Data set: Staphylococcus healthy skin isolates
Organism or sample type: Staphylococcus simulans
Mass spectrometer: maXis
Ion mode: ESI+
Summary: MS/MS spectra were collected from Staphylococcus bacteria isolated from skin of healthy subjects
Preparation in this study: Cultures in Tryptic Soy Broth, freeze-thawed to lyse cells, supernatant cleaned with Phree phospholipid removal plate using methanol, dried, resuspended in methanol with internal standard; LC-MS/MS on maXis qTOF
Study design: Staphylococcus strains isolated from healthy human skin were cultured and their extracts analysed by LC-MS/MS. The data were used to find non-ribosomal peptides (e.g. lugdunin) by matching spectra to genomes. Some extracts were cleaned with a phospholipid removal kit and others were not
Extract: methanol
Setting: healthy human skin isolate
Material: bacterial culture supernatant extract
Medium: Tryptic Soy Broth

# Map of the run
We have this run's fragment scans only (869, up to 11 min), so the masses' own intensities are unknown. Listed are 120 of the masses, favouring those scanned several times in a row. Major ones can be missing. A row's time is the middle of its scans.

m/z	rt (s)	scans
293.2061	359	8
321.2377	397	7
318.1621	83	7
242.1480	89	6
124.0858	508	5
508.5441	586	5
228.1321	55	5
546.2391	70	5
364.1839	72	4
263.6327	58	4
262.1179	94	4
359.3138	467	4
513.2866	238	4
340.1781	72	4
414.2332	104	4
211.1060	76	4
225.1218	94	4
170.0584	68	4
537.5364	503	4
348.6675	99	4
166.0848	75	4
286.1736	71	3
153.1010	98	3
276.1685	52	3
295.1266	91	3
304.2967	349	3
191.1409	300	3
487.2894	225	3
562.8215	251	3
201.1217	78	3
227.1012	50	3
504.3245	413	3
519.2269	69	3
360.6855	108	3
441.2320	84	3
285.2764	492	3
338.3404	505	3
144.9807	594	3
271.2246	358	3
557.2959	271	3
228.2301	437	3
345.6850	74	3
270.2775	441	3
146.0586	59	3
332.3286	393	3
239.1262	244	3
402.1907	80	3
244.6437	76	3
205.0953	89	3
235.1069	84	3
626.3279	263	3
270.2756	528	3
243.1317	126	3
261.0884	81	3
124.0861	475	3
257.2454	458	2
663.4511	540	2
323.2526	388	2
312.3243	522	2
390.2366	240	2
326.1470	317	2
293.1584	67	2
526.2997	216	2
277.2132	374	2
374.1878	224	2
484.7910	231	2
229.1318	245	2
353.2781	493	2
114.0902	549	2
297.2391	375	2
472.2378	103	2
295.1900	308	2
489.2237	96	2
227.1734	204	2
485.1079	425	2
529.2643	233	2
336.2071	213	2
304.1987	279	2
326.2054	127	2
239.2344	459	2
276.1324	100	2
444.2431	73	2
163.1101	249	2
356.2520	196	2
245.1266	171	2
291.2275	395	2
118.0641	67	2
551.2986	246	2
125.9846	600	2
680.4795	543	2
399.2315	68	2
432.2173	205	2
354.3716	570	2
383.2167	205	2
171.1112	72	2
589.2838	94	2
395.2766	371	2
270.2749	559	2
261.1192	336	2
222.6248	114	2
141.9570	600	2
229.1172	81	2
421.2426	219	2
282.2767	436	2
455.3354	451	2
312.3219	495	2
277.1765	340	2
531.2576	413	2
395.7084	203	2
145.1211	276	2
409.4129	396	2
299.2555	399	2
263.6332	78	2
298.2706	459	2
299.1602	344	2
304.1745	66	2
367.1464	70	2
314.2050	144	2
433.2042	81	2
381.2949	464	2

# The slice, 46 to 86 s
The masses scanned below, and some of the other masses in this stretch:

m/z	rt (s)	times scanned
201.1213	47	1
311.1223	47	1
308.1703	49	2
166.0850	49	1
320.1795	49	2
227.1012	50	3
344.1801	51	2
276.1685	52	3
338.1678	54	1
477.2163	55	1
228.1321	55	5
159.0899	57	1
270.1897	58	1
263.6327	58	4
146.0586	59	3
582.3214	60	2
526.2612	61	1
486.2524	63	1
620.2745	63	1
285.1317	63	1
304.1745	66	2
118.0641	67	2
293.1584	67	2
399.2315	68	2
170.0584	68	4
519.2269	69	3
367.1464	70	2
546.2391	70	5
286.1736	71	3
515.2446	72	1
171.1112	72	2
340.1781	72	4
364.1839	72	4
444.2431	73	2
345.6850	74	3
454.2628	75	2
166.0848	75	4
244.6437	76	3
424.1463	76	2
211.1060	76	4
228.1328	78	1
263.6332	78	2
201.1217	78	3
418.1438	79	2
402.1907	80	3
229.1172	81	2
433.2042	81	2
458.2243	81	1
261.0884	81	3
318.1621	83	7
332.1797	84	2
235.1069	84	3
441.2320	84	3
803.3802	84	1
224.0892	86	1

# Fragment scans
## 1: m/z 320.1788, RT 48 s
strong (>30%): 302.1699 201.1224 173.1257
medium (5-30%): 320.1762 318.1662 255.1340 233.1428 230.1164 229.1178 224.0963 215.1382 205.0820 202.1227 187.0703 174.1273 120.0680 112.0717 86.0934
Mass differences fit H2O to 302.1699, C3H9NO2 to 229.1178. Formula: undetermined. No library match.

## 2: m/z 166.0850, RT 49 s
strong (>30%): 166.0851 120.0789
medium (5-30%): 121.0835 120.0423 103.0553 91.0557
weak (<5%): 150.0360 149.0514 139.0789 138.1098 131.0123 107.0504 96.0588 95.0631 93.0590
Ion formula C9H12NO2+; adduct and structure open.
Peak formulas, by exact mass:
- 91.0557 C7H7+ (loss of C2H5NO2)
- 103.0553 C8H7+ (loss of CH5NO2)
- 120.0423 C7H6NO+ (loss of C2H6O)
- 120.0789 C8H10N+ (loss of CH2O2)
- 166.0851 C9H12NO2+ precursor

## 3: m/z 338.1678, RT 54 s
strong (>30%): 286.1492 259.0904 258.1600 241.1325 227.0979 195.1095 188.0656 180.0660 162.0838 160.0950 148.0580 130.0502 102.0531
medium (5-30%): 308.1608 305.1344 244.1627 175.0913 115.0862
Fragments with one fitting formula: 115.0862 C5H11N2O+, 102.0531 C4H8NO2+. Formula: undetermined. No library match.

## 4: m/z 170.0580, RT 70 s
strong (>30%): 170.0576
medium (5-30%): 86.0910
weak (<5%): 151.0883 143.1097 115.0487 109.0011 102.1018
Formula: undetermined. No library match.

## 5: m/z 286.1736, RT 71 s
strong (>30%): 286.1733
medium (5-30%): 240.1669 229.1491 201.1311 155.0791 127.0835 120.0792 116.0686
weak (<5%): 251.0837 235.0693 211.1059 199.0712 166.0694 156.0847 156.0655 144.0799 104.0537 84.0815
Ion formula C13H24N3O4+; adduct and structure open. This scan alone may not settle the call.

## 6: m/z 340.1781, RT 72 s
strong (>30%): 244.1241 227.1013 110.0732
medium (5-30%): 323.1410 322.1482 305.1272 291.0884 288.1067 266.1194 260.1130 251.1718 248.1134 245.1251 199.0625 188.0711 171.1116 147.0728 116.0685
Best ion formula, uncertain: C18H22N5O2+. This scan alone may not settle the call.

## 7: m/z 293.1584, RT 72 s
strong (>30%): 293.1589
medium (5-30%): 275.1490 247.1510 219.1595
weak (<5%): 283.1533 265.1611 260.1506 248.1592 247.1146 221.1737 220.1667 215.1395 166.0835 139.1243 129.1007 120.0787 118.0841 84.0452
Best ion formula, uncertain: C14H21N4O3+.
Peak formulas, by exact mass:
- 84.0452 C4H6NO+
- 129.1007 C6H13N2O+
- 139.1243 C8H15N2+
- 215.1395 C10H19N2O3+ (loss of C4H2N2)
- 219.1595 C12H19N4+ (loss of C2H2O3)
- 221.1737 C12H21N4+ (loss of C2O3)
- 275.1490 C14H19N4O2+ (loss of H2O)

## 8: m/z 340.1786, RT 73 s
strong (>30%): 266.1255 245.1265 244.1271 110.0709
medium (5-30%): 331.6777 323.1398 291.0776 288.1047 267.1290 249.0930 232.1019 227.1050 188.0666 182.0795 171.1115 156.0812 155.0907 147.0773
Best ion formula, uncertain: C18H22N5O2+. This scan alone may not settle the call.
Peak formulas, by exact mass:
- 110.0709 C5H8N3+
- 155.0907 C6H11N4O+
- 156.0812 C11H10N+
- 171.1115 C8H15N2O2+
- 227.1050 C15H15O2+
- 245.1265 C14H17N2O2+ (loss of C4H5N3)
- 266.1255 C16H16N3O+ (loss of C2H6N2O)

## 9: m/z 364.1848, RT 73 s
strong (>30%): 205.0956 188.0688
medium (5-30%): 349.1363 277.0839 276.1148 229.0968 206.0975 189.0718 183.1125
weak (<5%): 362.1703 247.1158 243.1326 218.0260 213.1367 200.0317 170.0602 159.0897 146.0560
Ranked ion formulas (unconfirmed): C18H26N3O5+, score 0.17. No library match.

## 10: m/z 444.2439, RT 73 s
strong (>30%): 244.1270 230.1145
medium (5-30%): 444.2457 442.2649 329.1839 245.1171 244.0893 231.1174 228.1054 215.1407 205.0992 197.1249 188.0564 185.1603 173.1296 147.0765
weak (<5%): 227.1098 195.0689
C19H34N5O7+; most likely C19H33N5O7 as [M+H]+. No structure assigned. This scan alone may not settle the call.
Peak formulas, by exact mass:
- 147.0765 C5H11N2O3+
- 173.1296 C8H17N2O2+
- 197.1249 C5H17N4O4+
- 227.1098 C8H19O7+
- 228.1054 C7H18NO7+
- 444.2457 C19H34N5O7+ precursor
Structure candidates for C19H33N5O7 [M+H]+, most likely first:
- CCC(C)C(NC(=O)C(N)CO)C(=O)N1CCCC1C(=O)NC(CCC(N)=O)C(=O)O (in silico) 0.08
- CC(C)CC(NC(=O)C(N)CO)C(=O)N1CCCC1C(=O)NC(CCC(N)=O)C(=O)O (in silico) 0.05
- other 0.87

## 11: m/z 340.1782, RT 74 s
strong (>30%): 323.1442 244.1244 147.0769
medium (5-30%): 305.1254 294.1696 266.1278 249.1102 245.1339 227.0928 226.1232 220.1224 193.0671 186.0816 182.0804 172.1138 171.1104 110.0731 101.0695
Best ion formula, uncertain: C18H22N5O2+.

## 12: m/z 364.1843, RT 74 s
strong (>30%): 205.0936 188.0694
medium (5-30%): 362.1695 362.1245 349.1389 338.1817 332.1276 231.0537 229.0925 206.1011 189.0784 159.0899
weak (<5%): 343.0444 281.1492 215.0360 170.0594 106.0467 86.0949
Ranked ion formulas (unconfirmed): C18H26N3O5+, score 0.08. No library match.

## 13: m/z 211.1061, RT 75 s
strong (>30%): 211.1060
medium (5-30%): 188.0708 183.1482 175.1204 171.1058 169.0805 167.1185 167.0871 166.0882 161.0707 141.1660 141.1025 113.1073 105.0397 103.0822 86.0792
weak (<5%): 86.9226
Best ion formula, uncertain: C10H15N2O3+. This scan alone may not settle the call.

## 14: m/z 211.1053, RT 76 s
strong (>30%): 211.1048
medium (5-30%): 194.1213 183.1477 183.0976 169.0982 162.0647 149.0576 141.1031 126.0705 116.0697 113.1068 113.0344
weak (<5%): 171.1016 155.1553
Best ion formula, uncertain: C10H15N2O3+. This scan alone may not settle the call.
Peak formulas, by exact mass:
- 113.0344 C4H5N2O2+ (loss of C6H10O)
- 113.1068 C6H13N2+ (loss of C4H2O3)
- 116.0697 C5H10NO2+ (loss of C5H5NO)
- 141.1031 C7H13N2O+ (loss of C3H2O2)
- 149.0576 C9H9O2+ (loss of CH6N2O)
- 169.0982 C8H13N2O2+ (loss of C2H2O)

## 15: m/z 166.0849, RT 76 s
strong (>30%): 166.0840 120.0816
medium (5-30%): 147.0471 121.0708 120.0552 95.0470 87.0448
C9H12NO2+; most likely C9H11NO2 as [M+H]+. No structure assigned.
Peak formulas, by exact mass:
- 87.0448 C4H7O2+ (loss of C5H5N)
- 120.0816 C8H10N+ (loss of CH2O2)
Structure candidates for C9H11NO2 [M+H]+, most likely first:
- Atrolactamide, CC(O)(C(N)=O)c1ccccc1 0.11
- other 0.89

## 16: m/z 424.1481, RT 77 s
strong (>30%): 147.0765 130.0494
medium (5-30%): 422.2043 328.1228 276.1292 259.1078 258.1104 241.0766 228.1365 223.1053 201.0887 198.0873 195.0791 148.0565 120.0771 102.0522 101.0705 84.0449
Fragments with one fitting formula: 101.0705 C4H9N2O+, 84.0449 C4H6NO+. Formula: undetermined. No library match.

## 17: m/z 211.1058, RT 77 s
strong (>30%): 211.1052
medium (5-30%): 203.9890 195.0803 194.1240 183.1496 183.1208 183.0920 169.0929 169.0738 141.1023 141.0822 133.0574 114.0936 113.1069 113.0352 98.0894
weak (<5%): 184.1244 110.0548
Best ion formula, uncertain: C10H15N2O3+. This scan alone may not settle the call.

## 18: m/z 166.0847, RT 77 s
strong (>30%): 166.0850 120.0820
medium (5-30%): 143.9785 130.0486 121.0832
C9H12NO2+; most likely C9H11NO2 as [M+H]+. No structure assigned.
Peak formulas, by exact mass:
- 120.0820 C8H10N+ (loss of CH2O2)
- 166.0850 C9H12NO2+ precursor
Structure candidates for C9H11NO2 [M+H]+, most likely first:
- Phenylalanine, NC(Cc1ccccc1)C(=O)O 0.30
- other 0.70

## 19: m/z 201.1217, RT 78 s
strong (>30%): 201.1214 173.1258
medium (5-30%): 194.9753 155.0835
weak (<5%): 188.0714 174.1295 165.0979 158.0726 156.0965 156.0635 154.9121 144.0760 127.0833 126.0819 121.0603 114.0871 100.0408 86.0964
Ion formula C9H17N2O3+; adduct and structure open. This scan alone may not settle the call.

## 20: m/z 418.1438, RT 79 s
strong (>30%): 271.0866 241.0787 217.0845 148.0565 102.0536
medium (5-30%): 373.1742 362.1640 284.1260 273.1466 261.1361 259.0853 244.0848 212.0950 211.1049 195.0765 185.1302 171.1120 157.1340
Fragments with one fitting formula: 102.0536 C4H8NO2+. Ranked ion formulas (unconfirmed): C20H24N3O5S+, score 0.18. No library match.

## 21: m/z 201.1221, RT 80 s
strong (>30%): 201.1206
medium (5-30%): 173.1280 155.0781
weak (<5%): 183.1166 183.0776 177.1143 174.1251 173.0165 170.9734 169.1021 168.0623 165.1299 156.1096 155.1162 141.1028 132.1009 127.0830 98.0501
Ion formula C9H17N2O3+; adduct and structure open. This scan alone may not settle the call.

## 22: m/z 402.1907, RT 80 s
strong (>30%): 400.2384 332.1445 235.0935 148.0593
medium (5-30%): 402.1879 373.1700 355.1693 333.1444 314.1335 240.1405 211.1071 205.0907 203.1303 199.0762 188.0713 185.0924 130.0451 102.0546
Mass differences fit C6H10O5 to 240.1405. Fragments with one fitting formula: 102.0546 C4H8NO2+. Formula: undetermined. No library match.

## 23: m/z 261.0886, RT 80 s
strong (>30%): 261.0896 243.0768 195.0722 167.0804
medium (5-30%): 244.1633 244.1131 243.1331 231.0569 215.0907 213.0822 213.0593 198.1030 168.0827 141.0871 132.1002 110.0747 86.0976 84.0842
Tentatively PyroGlu-Met, CSCCC(NC(=O)C1CCC(=O)N1)C(=O)O or a related isomer (C10H16N2O4S, [M+H]+). This scan alone may not settle the call.
Peak formulas, by exact mass:
- 86.0976 C5H12N+
- 132.1002 C6H14NO2+
- 167.0804 C8H11N2O2+ (loss of C2H6O2S)
- 243.0768 C10H15N2O3S+ (loss of H2O)
- 261.0896 C10H17N2O4S+ precursor
Structure candidates for C10H16N2O4S [M+H]+, most likely first:
- PyroGlu-Met, CSCCC(NC(=O)C1CCC(=O)N1)C(=O)O 0.27
- other 0.73

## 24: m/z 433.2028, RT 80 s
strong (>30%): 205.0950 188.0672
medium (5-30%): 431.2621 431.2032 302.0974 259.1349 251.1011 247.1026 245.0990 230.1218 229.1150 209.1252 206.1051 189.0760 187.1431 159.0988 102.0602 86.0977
Best ion formula, uncertain: C19H30N4NaO6+. This ion alone may not settle the call.
Peak formulas, by exact mass:
- 86.0977 C5H12N+
- 187.1431 C9H19N2O2+
- 302.0974 C14H17NNaO5+

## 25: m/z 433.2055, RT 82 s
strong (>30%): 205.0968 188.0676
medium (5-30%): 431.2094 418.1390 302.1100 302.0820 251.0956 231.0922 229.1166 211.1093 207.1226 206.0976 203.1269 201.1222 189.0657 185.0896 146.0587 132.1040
Best ion formula, uncertain: C19H30N4NaO6+. This ion alone may not settle the call.
Peak formulas, by exact mass:
- 302.1100 C13H17N3NaO4+

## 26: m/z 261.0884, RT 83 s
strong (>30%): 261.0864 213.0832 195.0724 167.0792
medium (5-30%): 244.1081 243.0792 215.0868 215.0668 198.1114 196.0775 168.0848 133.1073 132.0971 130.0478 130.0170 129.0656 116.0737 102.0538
Mass differences fit H2O to 243.0792. Fragments with one fitting formula: 102.0538 C4H8NO2+. Formula: undetermined. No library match.

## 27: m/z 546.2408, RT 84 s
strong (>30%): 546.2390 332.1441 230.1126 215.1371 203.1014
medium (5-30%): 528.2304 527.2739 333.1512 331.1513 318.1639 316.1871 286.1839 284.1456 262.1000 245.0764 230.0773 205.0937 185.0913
C22H36N5O11+; most likely C22H35N5O11 as [M+H]+. No structure assigned. This scan alone may not settle the call.
Peak formulas, by exact mass:
- 185.0913 C8H13N2O3+
- 203.1014 C8H15N2O4+
- 205.0937 C6H13N4O4+
- 230.0773 C8H12N3O5+
- 230.1126 C9H16N3O4+
- 245.0764 C9H13N2O6+
- 286.1839 C12H24N5O3+
- 528.2304 C22H34N5O10+ (loss of H2O)
- 546.2390 C22H36N5O11+ precursor
Structure candidates for C22H35N5O11 [M+H]+, most likely first:
- CC(C)C(NC(=O)C(N)CC(=O)O)C(=O)N1CCCC1C(=O)NC(CO)C(=O)NC(CCC(=O)O)C(=O)O (in silico) 0.08
- CC(C)C(N)C(=O)NC(CC(=O)O)C(=O)N1CCCC1C(=O)NC(CO)C(=O)NC(CCC(=O)O)C(=O)O (in silico) 0.03
- other 0.89

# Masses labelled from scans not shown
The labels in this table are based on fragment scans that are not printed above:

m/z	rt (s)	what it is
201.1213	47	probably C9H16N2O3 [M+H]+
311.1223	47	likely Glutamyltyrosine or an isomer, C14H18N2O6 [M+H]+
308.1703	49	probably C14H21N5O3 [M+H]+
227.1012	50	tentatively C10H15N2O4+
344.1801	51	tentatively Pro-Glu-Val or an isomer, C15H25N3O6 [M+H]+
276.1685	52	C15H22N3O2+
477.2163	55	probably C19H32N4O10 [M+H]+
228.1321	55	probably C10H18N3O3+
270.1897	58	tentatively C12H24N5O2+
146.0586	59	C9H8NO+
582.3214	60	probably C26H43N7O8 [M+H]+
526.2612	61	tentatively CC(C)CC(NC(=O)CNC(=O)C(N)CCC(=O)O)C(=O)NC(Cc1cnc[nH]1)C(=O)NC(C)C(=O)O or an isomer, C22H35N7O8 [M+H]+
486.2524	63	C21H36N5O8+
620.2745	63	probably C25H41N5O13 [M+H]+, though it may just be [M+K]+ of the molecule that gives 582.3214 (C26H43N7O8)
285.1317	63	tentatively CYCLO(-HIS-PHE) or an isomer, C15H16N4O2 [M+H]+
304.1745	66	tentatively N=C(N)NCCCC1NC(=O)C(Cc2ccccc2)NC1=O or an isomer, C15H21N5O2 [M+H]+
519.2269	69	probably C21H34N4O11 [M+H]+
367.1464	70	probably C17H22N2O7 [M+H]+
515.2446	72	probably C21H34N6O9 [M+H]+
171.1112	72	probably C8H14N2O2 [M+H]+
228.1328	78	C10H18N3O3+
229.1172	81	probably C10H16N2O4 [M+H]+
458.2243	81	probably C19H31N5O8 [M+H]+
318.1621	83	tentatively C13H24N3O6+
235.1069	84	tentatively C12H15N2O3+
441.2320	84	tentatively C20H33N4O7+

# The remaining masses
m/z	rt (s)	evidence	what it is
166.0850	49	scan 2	C9H12NO2+
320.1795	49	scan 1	unassigned
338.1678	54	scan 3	unassigned
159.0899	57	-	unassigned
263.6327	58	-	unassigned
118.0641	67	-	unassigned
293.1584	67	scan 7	tentatively C14H21N4O3+
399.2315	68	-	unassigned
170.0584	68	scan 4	unassigned
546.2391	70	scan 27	probably C22H35N5O11 [M+H]+
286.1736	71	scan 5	probably C13H24N3O4+
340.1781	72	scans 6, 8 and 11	tentatively C18H22N5O2+
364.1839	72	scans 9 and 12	unassigned
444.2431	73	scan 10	probably C19H33N5O7 [M+H]+
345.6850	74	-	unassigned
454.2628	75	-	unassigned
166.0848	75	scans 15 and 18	probably C9H11NO2 [M+H]+
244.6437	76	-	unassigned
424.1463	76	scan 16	unassigned
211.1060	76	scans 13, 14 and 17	tentatively C10H15N2O3+
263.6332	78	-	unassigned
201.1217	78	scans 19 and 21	probably C9H17N2O3+
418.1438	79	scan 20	unassigned
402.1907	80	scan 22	unassigned
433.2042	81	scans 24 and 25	tentatively C19H30N4NaO6+
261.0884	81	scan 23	tentatively PyroGlu-Met or an isomer, C10H16N2O4S [M+H]+
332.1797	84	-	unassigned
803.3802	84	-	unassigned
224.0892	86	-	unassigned